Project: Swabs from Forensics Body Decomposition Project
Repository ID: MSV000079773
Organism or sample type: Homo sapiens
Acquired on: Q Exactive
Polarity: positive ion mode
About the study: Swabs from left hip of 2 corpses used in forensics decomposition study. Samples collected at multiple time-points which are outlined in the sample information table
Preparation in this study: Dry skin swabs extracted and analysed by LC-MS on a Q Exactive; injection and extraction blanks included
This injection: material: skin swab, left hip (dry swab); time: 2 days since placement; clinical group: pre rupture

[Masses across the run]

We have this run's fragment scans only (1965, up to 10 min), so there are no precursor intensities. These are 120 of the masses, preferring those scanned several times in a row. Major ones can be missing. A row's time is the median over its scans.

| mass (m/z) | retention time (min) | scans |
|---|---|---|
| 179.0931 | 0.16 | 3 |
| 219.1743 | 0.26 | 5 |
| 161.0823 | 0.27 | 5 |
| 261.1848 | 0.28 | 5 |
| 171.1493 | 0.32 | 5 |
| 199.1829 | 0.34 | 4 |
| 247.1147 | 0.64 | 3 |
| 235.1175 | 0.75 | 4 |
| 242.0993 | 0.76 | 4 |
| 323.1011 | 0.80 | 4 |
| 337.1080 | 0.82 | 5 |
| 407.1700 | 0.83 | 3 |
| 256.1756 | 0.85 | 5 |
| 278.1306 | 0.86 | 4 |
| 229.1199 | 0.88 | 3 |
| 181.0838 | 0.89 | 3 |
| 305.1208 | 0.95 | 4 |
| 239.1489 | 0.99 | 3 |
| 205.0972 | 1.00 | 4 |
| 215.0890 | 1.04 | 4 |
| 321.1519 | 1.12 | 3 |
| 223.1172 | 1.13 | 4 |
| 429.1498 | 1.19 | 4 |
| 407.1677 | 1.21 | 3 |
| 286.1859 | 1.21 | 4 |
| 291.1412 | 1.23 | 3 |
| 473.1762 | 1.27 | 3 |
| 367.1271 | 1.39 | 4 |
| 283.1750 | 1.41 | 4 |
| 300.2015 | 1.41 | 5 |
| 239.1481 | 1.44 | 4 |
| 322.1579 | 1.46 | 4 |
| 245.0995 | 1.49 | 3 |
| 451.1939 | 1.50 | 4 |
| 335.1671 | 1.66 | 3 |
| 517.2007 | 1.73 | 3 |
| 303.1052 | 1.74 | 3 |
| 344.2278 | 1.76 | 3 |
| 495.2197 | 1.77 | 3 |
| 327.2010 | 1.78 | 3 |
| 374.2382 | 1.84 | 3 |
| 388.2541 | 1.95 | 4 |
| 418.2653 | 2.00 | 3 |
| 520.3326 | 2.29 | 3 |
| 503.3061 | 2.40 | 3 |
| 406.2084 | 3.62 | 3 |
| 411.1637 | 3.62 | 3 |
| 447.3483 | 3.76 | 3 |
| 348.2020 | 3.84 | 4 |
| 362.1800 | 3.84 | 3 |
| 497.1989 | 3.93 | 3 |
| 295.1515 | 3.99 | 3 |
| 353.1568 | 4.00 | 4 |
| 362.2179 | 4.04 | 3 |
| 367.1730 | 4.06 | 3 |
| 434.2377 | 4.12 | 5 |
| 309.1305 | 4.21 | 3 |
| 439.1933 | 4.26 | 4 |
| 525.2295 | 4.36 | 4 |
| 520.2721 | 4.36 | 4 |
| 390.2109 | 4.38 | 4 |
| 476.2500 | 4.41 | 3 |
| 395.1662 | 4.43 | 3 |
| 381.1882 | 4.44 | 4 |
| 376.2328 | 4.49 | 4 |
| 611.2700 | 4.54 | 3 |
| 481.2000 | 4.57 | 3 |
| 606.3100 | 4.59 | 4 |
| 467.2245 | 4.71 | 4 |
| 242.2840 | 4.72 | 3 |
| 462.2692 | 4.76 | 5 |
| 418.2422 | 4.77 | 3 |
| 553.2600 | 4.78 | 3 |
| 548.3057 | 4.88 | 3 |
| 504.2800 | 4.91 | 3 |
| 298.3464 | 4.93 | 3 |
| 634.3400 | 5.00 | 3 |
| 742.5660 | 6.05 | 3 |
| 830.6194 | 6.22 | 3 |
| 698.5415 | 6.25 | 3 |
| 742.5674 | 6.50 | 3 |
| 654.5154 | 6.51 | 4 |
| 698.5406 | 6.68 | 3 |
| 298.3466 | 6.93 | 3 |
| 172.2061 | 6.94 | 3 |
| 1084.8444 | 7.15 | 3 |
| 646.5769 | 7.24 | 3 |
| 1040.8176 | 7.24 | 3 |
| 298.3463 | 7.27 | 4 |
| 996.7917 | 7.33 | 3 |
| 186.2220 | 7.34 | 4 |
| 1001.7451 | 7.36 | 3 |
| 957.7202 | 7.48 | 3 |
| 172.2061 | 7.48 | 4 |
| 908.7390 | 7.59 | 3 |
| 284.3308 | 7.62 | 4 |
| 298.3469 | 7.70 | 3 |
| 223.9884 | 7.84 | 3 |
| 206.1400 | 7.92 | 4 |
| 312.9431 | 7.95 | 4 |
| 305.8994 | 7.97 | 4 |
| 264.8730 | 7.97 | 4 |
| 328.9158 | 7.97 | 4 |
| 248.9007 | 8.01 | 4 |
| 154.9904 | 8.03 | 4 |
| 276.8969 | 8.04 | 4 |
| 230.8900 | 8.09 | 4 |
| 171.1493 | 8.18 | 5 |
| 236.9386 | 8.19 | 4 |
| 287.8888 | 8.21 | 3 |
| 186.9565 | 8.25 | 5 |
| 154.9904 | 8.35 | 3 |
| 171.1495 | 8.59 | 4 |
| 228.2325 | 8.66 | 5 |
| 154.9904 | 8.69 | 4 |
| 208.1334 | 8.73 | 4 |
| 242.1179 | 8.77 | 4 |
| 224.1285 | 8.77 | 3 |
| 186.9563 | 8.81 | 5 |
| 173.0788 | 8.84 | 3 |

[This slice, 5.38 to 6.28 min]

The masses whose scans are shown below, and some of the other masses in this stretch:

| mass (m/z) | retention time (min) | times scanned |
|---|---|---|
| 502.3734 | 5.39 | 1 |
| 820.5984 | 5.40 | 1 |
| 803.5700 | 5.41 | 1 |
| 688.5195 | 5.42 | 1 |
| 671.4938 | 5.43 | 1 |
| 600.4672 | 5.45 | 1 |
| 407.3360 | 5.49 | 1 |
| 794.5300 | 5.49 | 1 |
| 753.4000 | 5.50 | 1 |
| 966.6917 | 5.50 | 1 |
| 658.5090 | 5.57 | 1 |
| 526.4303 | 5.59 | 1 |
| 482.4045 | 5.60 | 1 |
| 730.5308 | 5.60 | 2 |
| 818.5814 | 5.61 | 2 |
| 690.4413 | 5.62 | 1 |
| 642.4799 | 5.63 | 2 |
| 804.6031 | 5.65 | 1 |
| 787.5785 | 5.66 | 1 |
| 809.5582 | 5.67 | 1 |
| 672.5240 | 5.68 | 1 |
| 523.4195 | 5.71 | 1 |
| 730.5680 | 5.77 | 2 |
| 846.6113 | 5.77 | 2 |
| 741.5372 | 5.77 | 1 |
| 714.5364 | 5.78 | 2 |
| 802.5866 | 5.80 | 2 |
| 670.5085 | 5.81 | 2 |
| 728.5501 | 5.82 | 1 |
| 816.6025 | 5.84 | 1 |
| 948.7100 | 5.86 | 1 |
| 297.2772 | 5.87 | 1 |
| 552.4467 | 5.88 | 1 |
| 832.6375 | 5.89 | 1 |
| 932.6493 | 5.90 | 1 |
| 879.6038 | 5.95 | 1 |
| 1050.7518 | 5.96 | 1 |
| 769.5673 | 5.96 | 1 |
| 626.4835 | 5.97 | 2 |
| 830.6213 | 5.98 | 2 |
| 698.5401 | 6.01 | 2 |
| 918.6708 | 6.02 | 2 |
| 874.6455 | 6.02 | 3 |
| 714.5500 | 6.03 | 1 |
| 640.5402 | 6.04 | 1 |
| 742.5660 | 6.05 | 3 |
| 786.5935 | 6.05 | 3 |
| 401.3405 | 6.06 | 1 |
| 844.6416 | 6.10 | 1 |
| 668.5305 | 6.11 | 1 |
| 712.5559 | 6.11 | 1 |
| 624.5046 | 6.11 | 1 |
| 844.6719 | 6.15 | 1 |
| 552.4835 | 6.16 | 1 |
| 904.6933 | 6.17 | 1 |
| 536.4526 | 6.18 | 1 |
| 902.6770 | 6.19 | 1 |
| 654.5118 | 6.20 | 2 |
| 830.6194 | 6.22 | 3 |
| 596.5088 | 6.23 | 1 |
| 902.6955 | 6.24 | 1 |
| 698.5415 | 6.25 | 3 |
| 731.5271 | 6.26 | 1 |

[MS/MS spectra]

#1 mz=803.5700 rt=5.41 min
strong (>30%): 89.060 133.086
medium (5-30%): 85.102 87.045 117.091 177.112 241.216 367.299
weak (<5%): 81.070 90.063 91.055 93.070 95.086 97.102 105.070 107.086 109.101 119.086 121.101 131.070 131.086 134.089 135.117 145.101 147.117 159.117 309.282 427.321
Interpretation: Likely formula C40H82O15 ([M+H]+, ion C40H83O15+). Class: Organooxygen compounds.
Assigned peaks: 367.299 C26H39O+; 241.216 C15H29O2+; 145.101 C11H13+; 131.086 C10H11+; 131.070 C6H11O3+; 117.091 C6H13O2+; 95.086 C7H11+; 93.070 C7H9+; 89.060 C4H9O2+; 87.045 C4H7O2+; 85.102 C6H13+; 81.070 C6H9+
Candidates for C40H82O15 [M+H]+, with the chance of each: 0.44 CCCCCCCCCCCCOCCOCCOCCOCCOCCOCCOCCOCCOCCOCCOCCOCCOCCOCCO; 0.56 other

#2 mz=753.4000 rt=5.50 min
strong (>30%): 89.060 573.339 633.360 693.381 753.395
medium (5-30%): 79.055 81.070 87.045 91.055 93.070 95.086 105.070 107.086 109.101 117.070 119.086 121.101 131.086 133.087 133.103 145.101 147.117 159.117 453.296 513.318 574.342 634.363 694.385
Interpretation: Mass differences fit C2H4O2 to 693.381, C6H12O6 to 573.339. Low-mass fragments fit 159.117 C12H15+, 147.117 C11H15+, 145.101 C11H13+, 131.086 C10H11+, 121.101 C9H13+, 119.086 C9H11+, 117.070 C9H9+, 109.101 C8H13+, 107.086 C8H11+, 105.070 C8H9+, 95.086 C7H11+, 93.070 C7H9+, 91.055 C7H7+, 89.060 C4H9O2+, 87.045 C4H7O2+, 81.070 C6H9+, 79.055 C6H7+. Commonly read as 91.055 (benzyl or tropylium), 89.060 (polyethylene glycol unit), though other structures fit.

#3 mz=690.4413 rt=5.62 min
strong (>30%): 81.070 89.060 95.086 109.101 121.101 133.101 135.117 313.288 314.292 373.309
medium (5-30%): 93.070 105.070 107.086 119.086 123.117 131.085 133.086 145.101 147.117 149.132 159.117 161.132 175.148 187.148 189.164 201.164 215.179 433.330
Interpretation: Candidate ion formulas, none certain: C35H64NO12+ 0.51. The first would be C35H60O12 as [M+NH4]+. Under C35H64NO12+: fragments: 433.330 C27H45O4+, 373.309 C25H41O2+, 313.288 C23H37+, 215.179 C16H23+, 201.164 C15H21+, 189.164 C14H21+, 187.148 C14H19+, 175.148 C13H19+, 161.132 C12H17+, 159.117 C12H15+, 149.132 C11H17+, 147.117 C11H15+, 145.101 C11H13+, 135.117 C10H15+, 131.085 C10H11+, 123.117 C9H15+, 121.101 C9H13+, 119.086 C9H11+, 109.101 C8H13+, 107.086 C8H11+, 105.070 C8H9+, 95.086 C7H11+, 93.070 C7H9+, 89.060 C4H9O2+, 81.070 C6H9+.

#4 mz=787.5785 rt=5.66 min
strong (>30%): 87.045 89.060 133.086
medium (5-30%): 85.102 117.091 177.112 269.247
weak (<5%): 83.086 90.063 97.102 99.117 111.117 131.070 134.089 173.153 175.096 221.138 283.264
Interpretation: [M+H]+ of C40H82O14; a weak lead is CCCCCCCCCCCCCCOCCOCCOCCOCCOCCOCCOCCOCCOCCOCCOCCOCCOCCO or something close to it.
Assigned peaks: 269.247 C17H33O2+; 131.070 C6H11O3+; 117.091 C6H13O2+; 97.102 C7H13+; 89.060 C4H9O2+; 87.045 C4H7O2+; 85.102 C6H13+
Candidates for C40H82O14 [M+H]+, with the chance of each: 0.41 CCCCCCCCCCCCCCOCCOCCOCCOCCOCCOCCOCCOCCOCCOCCOCCOCCOCCO; 0.59 other

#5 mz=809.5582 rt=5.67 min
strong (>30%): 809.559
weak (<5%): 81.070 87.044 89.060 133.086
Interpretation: Appears at about the same time as scan 4, and the two masses fit one molecule, C40H82O14, as [M+H]+ there and [M+Na]+ here. [M+Na]+ of C40H82O14; a weak lead is CCCCCCCCCCCCCCOCCOCCOCCOCCOCCOCCOCCOCCOCCOCCOCCOCCOCCO or something close to it. Another ion of the same compound would help confirm this.
Assigned peaks: 809.559 C40H82NaO14+ precursor; 89.060 C4H9O2+; 87.044 C4H7O2+; 81.070 C6H9+

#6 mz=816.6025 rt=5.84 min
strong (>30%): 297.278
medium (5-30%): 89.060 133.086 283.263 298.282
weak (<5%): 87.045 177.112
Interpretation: Likely formula C41H82O14 ([M+NH4]+, ion C41H86NO14+).
Assigned peaks: 297.278 C19H37O2+; 283.263 C18H35O2+; 89.060 C4H9O2+
Candidates for C41H82O14 [M+NH4]+, with the chance of each: 0.19 CCCCCCCCCCCCCCCCC(=O)OCCOCCOCCOCCOCCOCCOCCOCCOCCOCCOCCOCCO (in silico); 0.81 other

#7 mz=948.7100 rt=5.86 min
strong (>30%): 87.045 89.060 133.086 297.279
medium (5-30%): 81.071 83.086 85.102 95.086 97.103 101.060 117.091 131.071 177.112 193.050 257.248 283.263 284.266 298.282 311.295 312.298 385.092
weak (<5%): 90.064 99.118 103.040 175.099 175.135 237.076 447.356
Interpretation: Low-mass fragments fit 131.071 C6H11O3+, 117.091 C6H13O2+, 101.060 C5H9O2+, 95.086 C7H11+, 89.060 C4H9O2+, 87.045 C4H7O2+, 85.102 C6H13+, 83.086 C6H11+, 81.071 C6H9+. Commonly read as 89.060 (polyethylene glycol unit), though other structures fit.

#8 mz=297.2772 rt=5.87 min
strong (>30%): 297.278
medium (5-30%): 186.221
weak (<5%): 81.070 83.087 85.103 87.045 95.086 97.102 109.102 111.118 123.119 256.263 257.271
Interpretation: Low-mass fragments fit 109.102 C8H13+, 97.102 C7H13+, 95.086 C7H11+, 81.070 C6H9+.

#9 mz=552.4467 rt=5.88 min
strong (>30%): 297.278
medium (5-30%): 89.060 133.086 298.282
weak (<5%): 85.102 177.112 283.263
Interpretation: Likely formula C29H58O8 ([M+NH4]+, ion C29H62NO8+).
Assigned peaks: 297.278 C19H37O2+; 283.263 C18H35O2+
Candidates for C29H58O8 [M+NH4]+, with the chance of each: 0.12 CCCCCCCCCCCCCCCCC(=O)OCCOCCOCCOCCOCCOCCO (in silico); 0.88 other

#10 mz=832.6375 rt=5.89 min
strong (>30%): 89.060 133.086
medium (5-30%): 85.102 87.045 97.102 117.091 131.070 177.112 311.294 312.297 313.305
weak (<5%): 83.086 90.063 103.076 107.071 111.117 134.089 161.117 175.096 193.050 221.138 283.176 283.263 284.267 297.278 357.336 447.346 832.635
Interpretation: Likely formula C42H86O14 ([M+NH4]+, ion C42H90NO14+). Class: Organooxygen compounds.
Assigned peaks: 832.635 C42H90NO14+ precursor; 311.294 C20H39O2+; 297.278 C19H37O2+; 221.138 C10H21O5+; 131.070 C6H11O3+; 117.091 C6H13O2+; 97.102 C7H13+; 89.060 C4H9O2+; 87.045 C4H7O2+; 85.102 C6H13+; 83.086 C6H11+

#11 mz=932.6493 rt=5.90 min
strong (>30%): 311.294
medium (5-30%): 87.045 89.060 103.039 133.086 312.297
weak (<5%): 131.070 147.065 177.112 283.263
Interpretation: Likely formula C46H90O17 ([M+NH4]+, ion C46H94NO17+). Class: Carboxylic acids and derivatives.
Assigned peaks: 311.294 C20H39O2+; 103.039 C4H7O3+; 89.060 C4H9O2+; 87.045 C4H7O2+
Candidates for C46H90O17 [M+NH4]+, with the chance of each: 0.19 CCCCCCCCCCCCCCCCCC(=O)OCCOCCOCCOCCOCCOCCOCCOCCOCCOCCOCCOCCOCCOCC(=O)O (in silico); 0.81 other

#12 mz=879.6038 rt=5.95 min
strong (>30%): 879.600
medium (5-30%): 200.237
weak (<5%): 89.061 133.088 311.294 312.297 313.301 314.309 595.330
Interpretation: Tentative composition C44H88NaO15+. Another ion of the same compound would help confirm this.

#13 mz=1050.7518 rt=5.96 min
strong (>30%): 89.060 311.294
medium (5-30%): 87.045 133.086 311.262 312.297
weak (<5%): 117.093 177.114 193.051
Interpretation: Likely formula C52H104O19 ([M+NH4]+, ion C52H108NO19+).
Assigned peaks: 311.294 C20H39O2+; 89.060 C4H9O2+; 87.045 C4H7O2+
Candidates for C52H104O19 [M+NH4]+, with the chance of each: 0.19 CCCCCCCCCCCCCCCCCC(=O)OCCOCCOCCOCCOCCOCCOCCOCCOCCOCCOCCOCCOCCOCCOCCOCCOCCO (in silico); 0.81 other

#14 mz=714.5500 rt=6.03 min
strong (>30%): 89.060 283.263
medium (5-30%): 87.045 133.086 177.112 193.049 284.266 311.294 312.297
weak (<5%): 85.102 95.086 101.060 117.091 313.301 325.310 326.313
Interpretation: Candidate ion formulas, none certain: C40H76NO9+ 0.62. The first would be C40H75NO9 as [M+H]+. Under C40H76NO9+: fragments: 311.294 C20H39O2+, 283.263 C18H35O2+, 193.049 C10H9O4+, 87.045 C4H7O2+, 85.102 C6H13+.

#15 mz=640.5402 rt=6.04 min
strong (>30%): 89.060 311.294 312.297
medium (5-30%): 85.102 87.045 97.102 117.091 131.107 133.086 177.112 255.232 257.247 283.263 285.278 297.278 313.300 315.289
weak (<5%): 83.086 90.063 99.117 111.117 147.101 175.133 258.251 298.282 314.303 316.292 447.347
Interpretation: Likely formula C34H70O9 ([M+NH4]+, ion C34H74NO9+). Class: Organooxygen compounds.
Assigned peaks: 315.289 C19H39O3+; 311.294 C20H39O2+; 297.278 C19H37O2+; 285.278 C18H37O2+; 283.263 C18H35O2+; 257.247 C16H33O2+; 255.232 C16H31O2+; 131.107 C7H15O2+; 117.091 C6H13O2+; 97.102 C7H13+; 87.045 C4H7O2+; 85.102 C6H13+; 83.086 C6H11+
Candidates for C34H70O9 [M+NH4]+, with the chance of each: 0.53 CCCCCCCCCCCCCCCCCCOCCOCCOCCOCCOCCOCCOCCOCCO; 0.47 other

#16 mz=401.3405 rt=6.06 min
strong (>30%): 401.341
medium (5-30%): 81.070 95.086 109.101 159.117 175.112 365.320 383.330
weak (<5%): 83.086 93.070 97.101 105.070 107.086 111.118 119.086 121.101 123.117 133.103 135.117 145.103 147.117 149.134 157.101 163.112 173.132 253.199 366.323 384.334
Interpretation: [M+H]+, C27H44O2, C12(C)CCC3C(C(=O)C=C4CC(O)CCC43C)C1CCC2C(C)CCCC(C)C, 7-Oxocholesterol [level 2] The spectrum does not separate it from Calcidiol (C=C1CCC(O)CC1=CC=C1CCCC2(C)C1CCC2C(C)CCCC(C)(C)O). Belongs to Steroids and steroid derivatives.
Assigned peaks: 401.341 C27H45O2+ precursor; 383.330 C27H43O+ (H2O lost); 365.320 C27H41+ (2 H2O lost); 175.112 C12H15O+; 173.132 C13H17+; 163.112 C11H15O+; 159.117 C12H15+; 157.101 C12H13+; 147.117 C11H15+; 135.117 C10H15+; 123.117 C9H15+; 121.101 C9H13+; 119.086 C9H11+; 109.101 C8H13+; 107.086 C8H11+; 105.070 C8H9+; 95.086 C7H11+; 93.070 C7H9+; 83.086 C6H11+; 81.070 C6H9+

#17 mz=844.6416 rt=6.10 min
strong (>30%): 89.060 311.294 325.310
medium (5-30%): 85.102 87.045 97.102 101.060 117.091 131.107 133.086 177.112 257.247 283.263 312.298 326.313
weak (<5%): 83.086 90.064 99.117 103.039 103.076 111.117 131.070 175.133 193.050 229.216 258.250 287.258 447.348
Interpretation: Likely formula C43H86O14 ([M+NH4]+, ion C43H90NO14+).
Assigned peaks: 325.310 C21H41O2+; 311.294 C20H39O2+; 283.263 C18H35O2+; 257.247 C16H33O2+; 229.216 C14H29O2+; 131.107 C7H15O2+; 117.091 C6H13O2+; 103.076 C5H11O2+; 101.060 C5H9O2+; 97.102 C7H13+; 89.060 C4H9O2+; 87.045 C4H7O2+; 85.102 C6H13+

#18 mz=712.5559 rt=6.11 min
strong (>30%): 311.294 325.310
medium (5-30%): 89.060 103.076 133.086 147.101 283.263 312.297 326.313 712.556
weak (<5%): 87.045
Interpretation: Likely formula C37H74O11 ([M+NH4]+, ion C37H78NO11+).
Assigned peaks: 712.556 C37H78NO11+ precursor; 325.310 C21H41O2+; 311.294 C20H39O2+; 283.263 C18H35O2+; 147.101 C7H15O3+; 103.076 C5H11O2+
Candidates for C37H74O11 [M+NH4]+, with the chance of each: 0.24 CCCCCCCCCCCCCCCCCC(=O)OCCOCCOCCOCCOCCOCCOCCOCCOCCOC; 0.05 CCCCCCCCCCCCCCCCCCC(=O)OCCOCCOCCOCCOCCOCCOCCOCCOCCO; 0.71 other

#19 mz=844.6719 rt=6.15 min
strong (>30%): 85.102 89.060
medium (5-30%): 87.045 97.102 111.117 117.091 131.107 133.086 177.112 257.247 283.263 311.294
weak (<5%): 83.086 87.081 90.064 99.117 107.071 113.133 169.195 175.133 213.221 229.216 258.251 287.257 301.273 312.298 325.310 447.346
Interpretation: Likely formula C44H90O13 ([M+NH4]+, ion C44H94NO13+). Class: Organooxygen compounds.
Assigned peaks: 311.294 C20H39O2+; 283.263 C18H35O2+; 257.247 C16H33O2+; 175.133 C9H19O3+; 131.107 C7H15O2+; 117.091 C6H13O2+; 111.117 C8H15+; 99.117 C7H15+; 97.102 C7H13+; 87.045 C4H7O2+; 85.102 C6H13+; 83.086 C6H11+
Candidates for C44H90O13 [M+NH4]+, with the chance of each: 0.11 CCCCCCCCCCCCCCOCC(C)OCC(C)OCC(C)OCC(C)OCC(C)OCC(C)OCCOCCOCCOCCOCCOCCO; 0.89 other

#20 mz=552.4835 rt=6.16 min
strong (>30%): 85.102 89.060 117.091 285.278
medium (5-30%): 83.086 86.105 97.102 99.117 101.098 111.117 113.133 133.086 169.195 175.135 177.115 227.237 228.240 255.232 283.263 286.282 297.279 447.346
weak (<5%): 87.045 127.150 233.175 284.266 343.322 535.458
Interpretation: Likely formula C30H62O7 ([M+NH4]+, ion C30H66NO7+). Class: Organooxygen compounds.
Assigned peaks: 535.458 C30H63O7+ (NH3 lost); 297.279 C19H37O2+; 285.278 C18H37O2+; 283.263 C18H35O2+; 255.232 C16H31O2+; 227.237 C15H31O+; 169.195 C12H25+; 117.091 C6H13O2+; 113.133 C8H17+; 111.117 C8H15+; 99.117 C7H15+; 97.102 C7H13+; 87.045 C4H7O2+; 85.102 C6H13+; 83.086 C6H11+
Candidates for C30H62O7 [M+NH4]+, with the chance of each: 0.43 CCCCCCCCCCCCOCC(C)OCC(C)OCC(C)OCC(C)OCC(C)OCC(C)O; 0.57 other

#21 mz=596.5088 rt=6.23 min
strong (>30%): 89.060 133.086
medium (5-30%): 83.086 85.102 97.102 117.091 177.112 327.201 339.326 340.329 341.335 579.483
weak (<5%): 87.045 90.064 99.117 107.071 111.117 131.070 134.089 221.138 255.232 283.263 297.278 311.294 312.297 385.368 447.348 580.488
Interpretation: Likely formula C32H66O8 ([M+NH4]+, ion C32H70NO8+). Class: Organooxygen compounds.
Assigned peaks: 579.483 C32H67O8+ (NH3 lost); 327.201 C14H31O8+; 283.263 C18H35O2+; 117.091 C6H13O2+; 97.102 C7H13+; 87.045 C4H7O2+; 85.102 C6H13+; 83.086 C6H11+
Candidates for C32H66O8 [M+NH4]+, with the chance of each: 0.51 CCCCCCCCCCCCCCCCCCOCCOCCOCCOCCOCCOCCOCCO; 0.49 other

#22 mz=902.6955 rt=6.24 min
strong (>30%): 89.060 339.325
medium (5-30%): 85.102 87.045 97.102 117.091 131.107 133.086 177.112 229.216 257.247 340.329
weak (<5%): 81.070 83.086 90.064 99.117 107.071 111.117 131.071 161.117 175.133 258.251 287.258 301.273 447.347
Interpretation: Tentative composition C48H97NNaO12+. Another ion of the same compound would help confirm this.
Assigned peaks: 339.325 C22H43O2+; 257.247 C16H33O2+; 229.216 C14H29O2+; 131.107 C7H15O2+; 117.091 C6H13O2+; 111.117 C8H15+; 97.102 C7H13+; 87.045 C4H7O2+; 85.102 C6H13+

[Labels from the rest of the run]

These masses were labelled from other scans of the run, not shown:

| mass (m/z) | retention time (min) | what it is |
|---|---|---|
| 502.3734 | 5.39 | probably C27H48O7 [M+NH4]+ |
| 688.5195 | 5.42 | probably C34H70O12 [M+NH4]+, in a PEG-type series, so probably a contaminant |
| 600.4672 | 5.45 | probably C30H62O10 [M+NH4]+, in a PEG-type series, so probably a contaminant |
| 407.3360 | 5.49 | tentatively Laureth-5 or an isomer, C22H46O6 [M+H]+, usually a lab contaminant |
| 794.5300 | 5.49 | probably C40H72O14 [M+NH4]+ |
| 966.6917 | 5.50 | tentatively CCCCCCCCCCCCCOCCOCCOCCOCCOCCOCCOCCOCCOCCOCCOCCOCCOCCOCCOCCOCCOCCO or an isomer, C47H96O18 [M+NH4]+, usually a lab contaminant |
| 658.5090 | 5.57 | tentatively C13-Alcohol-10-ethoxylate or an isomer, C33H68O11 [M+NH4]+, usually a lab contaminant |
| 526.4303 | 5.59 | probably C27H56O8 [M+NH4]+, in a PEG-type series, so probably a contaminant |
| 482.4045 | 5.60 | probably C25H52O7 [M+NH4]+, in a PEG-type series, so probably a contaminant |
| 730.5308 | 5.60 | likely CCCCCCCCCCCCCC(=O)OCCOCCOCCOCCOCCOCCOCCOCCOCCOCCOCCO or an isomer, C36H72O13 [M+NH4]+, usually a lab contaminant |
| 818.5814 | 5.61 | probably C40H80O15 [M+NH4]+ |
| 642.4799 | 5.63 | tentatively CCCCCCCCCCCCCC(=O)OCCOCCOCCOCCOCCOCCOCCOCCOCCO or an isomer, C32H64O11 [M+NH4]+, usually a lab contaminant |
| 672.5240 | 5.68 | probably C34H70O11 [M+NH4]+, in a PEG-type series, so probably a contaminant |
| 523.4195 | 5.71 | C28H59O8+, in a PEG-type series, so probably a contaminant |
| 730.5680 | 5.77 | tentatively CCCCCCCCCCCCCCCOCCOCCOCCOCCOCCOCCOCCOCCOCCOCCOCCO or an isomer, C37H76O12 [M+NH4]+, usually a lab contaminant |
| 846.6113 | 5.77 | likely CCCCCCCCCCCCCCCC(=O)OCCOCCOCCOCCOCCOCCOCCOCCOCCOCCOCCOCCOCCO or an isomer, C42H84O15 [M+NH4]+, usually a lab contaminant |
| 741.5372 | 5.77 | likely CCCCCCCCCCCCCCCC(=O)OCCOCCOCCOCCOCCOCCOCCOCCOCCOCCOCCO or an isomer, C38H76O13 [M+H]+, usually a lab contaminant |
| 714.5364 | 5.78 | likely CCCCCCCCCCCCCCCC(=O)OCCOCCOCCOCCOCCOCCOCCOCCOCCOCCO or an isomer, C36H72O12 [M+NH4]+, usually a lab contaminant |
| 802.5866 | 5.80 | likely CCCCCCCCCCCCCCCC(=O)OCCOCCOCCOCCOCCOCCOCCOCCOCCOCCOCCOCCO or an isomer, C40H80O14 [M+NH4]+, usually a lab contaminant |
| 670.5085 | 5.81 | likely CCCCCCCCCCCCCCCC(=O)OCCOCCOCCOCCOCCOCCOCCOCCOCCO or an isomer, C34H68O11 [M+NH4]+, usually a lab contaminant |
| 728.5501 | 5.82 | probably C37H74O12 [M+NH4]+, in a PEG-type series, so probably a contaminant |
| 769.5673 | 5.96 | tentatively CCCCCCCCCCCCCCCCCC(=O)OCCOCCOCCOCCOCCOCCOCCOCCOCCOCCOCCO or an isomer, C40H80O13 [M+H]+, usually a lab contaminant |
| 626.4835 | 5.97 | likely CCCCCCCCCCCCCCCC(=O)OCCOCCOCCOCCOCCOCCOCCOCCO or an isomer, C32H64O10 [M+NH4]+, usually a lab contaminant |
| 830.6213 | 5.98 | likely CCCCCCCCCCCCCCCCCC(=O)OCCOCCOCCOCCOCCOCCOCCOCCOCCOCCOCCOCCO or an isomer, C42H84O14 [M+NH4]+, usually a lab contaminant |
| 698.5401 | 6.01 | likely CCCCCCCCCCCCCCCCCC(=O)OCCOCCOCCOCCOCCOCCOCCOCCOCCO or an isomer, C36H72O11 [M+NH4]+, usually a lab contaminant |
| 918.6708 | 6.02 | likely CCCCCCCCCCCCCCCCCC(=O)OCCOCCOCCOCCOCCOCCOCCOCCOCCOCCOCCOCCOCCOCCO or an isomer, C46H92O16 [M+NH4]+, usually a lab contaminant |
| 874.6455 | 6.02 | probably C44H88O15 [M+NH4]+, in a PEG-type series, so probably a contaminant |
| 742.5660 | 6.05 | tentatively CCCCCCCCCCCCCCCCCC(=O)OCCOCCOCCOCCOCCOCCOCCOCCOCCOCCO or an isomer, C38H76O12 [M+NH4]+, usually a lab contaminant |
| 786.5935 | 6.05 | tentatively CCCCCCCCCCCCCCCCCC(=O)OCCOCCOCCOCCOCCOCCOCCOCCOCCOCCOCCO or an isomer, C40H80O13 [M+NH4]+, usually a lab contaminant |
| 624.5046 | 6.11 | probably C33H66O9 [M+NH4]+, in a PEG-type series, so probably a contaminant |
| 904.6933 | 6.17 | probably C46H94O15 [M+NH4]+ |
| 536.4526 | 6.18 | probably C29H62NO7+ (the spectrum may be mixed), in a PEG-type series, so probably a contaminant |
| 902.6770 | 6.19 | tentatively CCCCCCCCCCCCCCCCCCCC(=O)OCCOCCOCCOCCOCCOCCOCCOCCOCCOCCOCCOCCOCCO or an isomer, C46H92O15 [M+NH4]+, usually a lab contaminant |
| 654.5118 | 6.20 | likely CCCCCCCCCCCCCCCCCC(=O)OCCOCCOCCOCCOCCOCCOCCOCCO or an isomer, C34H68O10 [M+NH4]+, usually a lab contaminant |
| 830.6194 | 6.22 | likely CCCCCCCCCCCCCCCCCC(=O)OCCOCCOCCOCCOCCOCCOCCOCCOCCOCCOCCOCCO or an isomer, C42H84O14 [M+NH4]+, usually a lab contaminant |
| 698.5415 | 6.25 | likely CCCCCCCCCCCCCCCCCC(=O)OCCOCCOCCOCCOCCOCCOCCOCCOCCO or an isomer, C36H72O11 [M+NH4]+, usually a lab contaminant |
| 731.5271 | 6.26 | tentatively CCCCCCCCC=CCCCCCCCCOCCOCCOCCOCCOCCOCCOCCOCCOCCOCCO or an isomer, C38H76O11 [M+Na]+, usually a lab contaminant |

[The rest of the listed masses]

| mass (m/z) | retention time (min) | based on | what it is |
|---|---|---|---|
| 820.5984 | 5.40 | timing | probably [M+NH4]+ of the molecule that gives 803.5700 (C40H82O15), in a PEG-type series, so probably a contaminant |
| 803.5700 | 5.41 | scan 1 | probably C40H82O15 [M+H]+, in a PEG-type series, so probably a contaminant |
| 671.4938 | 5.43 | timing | probably [M+H]+ of the molecule that gives 688.5195 (C34H70O12), in a PEG-type series, so probably a contaminant |
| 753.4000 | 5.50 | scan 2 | unassigned |
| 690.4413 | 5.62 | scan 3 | unassigned |
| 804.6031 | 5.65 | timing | probably [M+NH4]+ of the molecule that gives 787.5785 (C40H82O14), usually a lab contaminant |
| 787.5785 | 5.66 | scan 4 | tentatively CCCCCCCCCCCCCCOCCOCCOCCOCCOCCOCCOCCOCCOCCOCCOCCOCCOCCO or an isomer, C40H82O14 [M+H]+, usually a lab contaminant |
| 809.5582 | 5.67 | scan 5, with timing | probably [M+Na]+ of the molecule that gives 787.5785 (C40H82O14), usually a lab contaminant |
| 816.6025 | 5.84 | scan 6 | probably C41H82O14 [M+NH4]+, in a PEG-type series, so probably a contaminant |
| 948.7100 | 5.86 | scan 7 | unassigned |
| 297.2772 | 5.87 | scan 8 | unassigned |
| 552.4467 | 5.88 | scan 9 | probably C29H58O8 [M+NH4]+, in a PEG-type series, so probably a contaminant |
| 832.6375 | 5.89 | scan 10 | probably C42H86O14 [M+NH4]+ |
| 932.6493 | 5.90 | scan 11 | probably C46H90O17 [M+NH4]+ |
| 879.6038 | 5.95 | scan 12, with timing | probably [M+Na]+ of the molecule that gives 874.6455 (C44H88O15), in a PEG-type series, so probably a contaminant |
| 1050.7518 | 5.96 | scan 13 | probably C52H104O19 [M+NH4]+, in a PEG-type series, so probably a contaminant |
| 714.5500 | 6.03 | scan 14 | unassigned |
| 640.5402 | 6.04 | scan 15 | probably C34H70O9 [M+NH4]+ |
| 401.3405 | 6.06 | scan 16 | putatively 7-Oxocholesterol or an isomer, C27H44O2 [M+H]+ |
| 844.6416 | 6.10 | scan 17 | probably C43H86O14 [M+NH4]+ |
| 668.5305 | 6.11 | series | probably a PEG-type polymer or detergent, in a series with steps of C2H4O |
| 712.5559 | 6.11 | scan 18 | probably C37H74O11 [M+NH4]+, in a PEG-type series, so probably a contaminant |
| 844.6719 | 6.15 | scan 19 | probably C44H90O13 [M+NH4]+ |
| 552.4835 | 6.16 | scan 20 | probably C30H62O7 [M+NH4]+ |
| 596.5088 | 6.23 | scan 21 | probably C32H66O8 [M+NH4]+ |
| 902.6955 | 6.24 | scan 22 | tentatively C48H97NNaO12+ |

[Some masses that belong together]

- At 5.41 min, 2 masses probably come from one molecule, C40H82O15, in a PEG-type series, so probably a contaminant: 803.5700 [M+H]+ and 820.5984 [M+NH4]+.
- At 5.42 min, 2 masses probably come from one molecule, C34H70O12, in a PEG-type series, so probably a contaminant: 688.5195 [M+NH4]+ and 671.4938 [M+H]+.
- At 5.66 min, 3 masses probably come from one molecule, tentatively CCCCCCCCCCCCCCOCCOCCOCCOCCOCCOCCOCCOCCOCCOCCOCCOCCOCCO or an isomer (C40H82O14), usually a lab contaminant: 787.5785 [M+H]+, 809.5582 [M+Na]+ and 804.6031 [M+NH4]+.
- At 6.02 min, 2 masses probably come from one molecule, C44H88O15, in a PEG-type series, so probably a contaminant: 874.6455 [M+NH4]+ and 879.6038 [M+Na]+.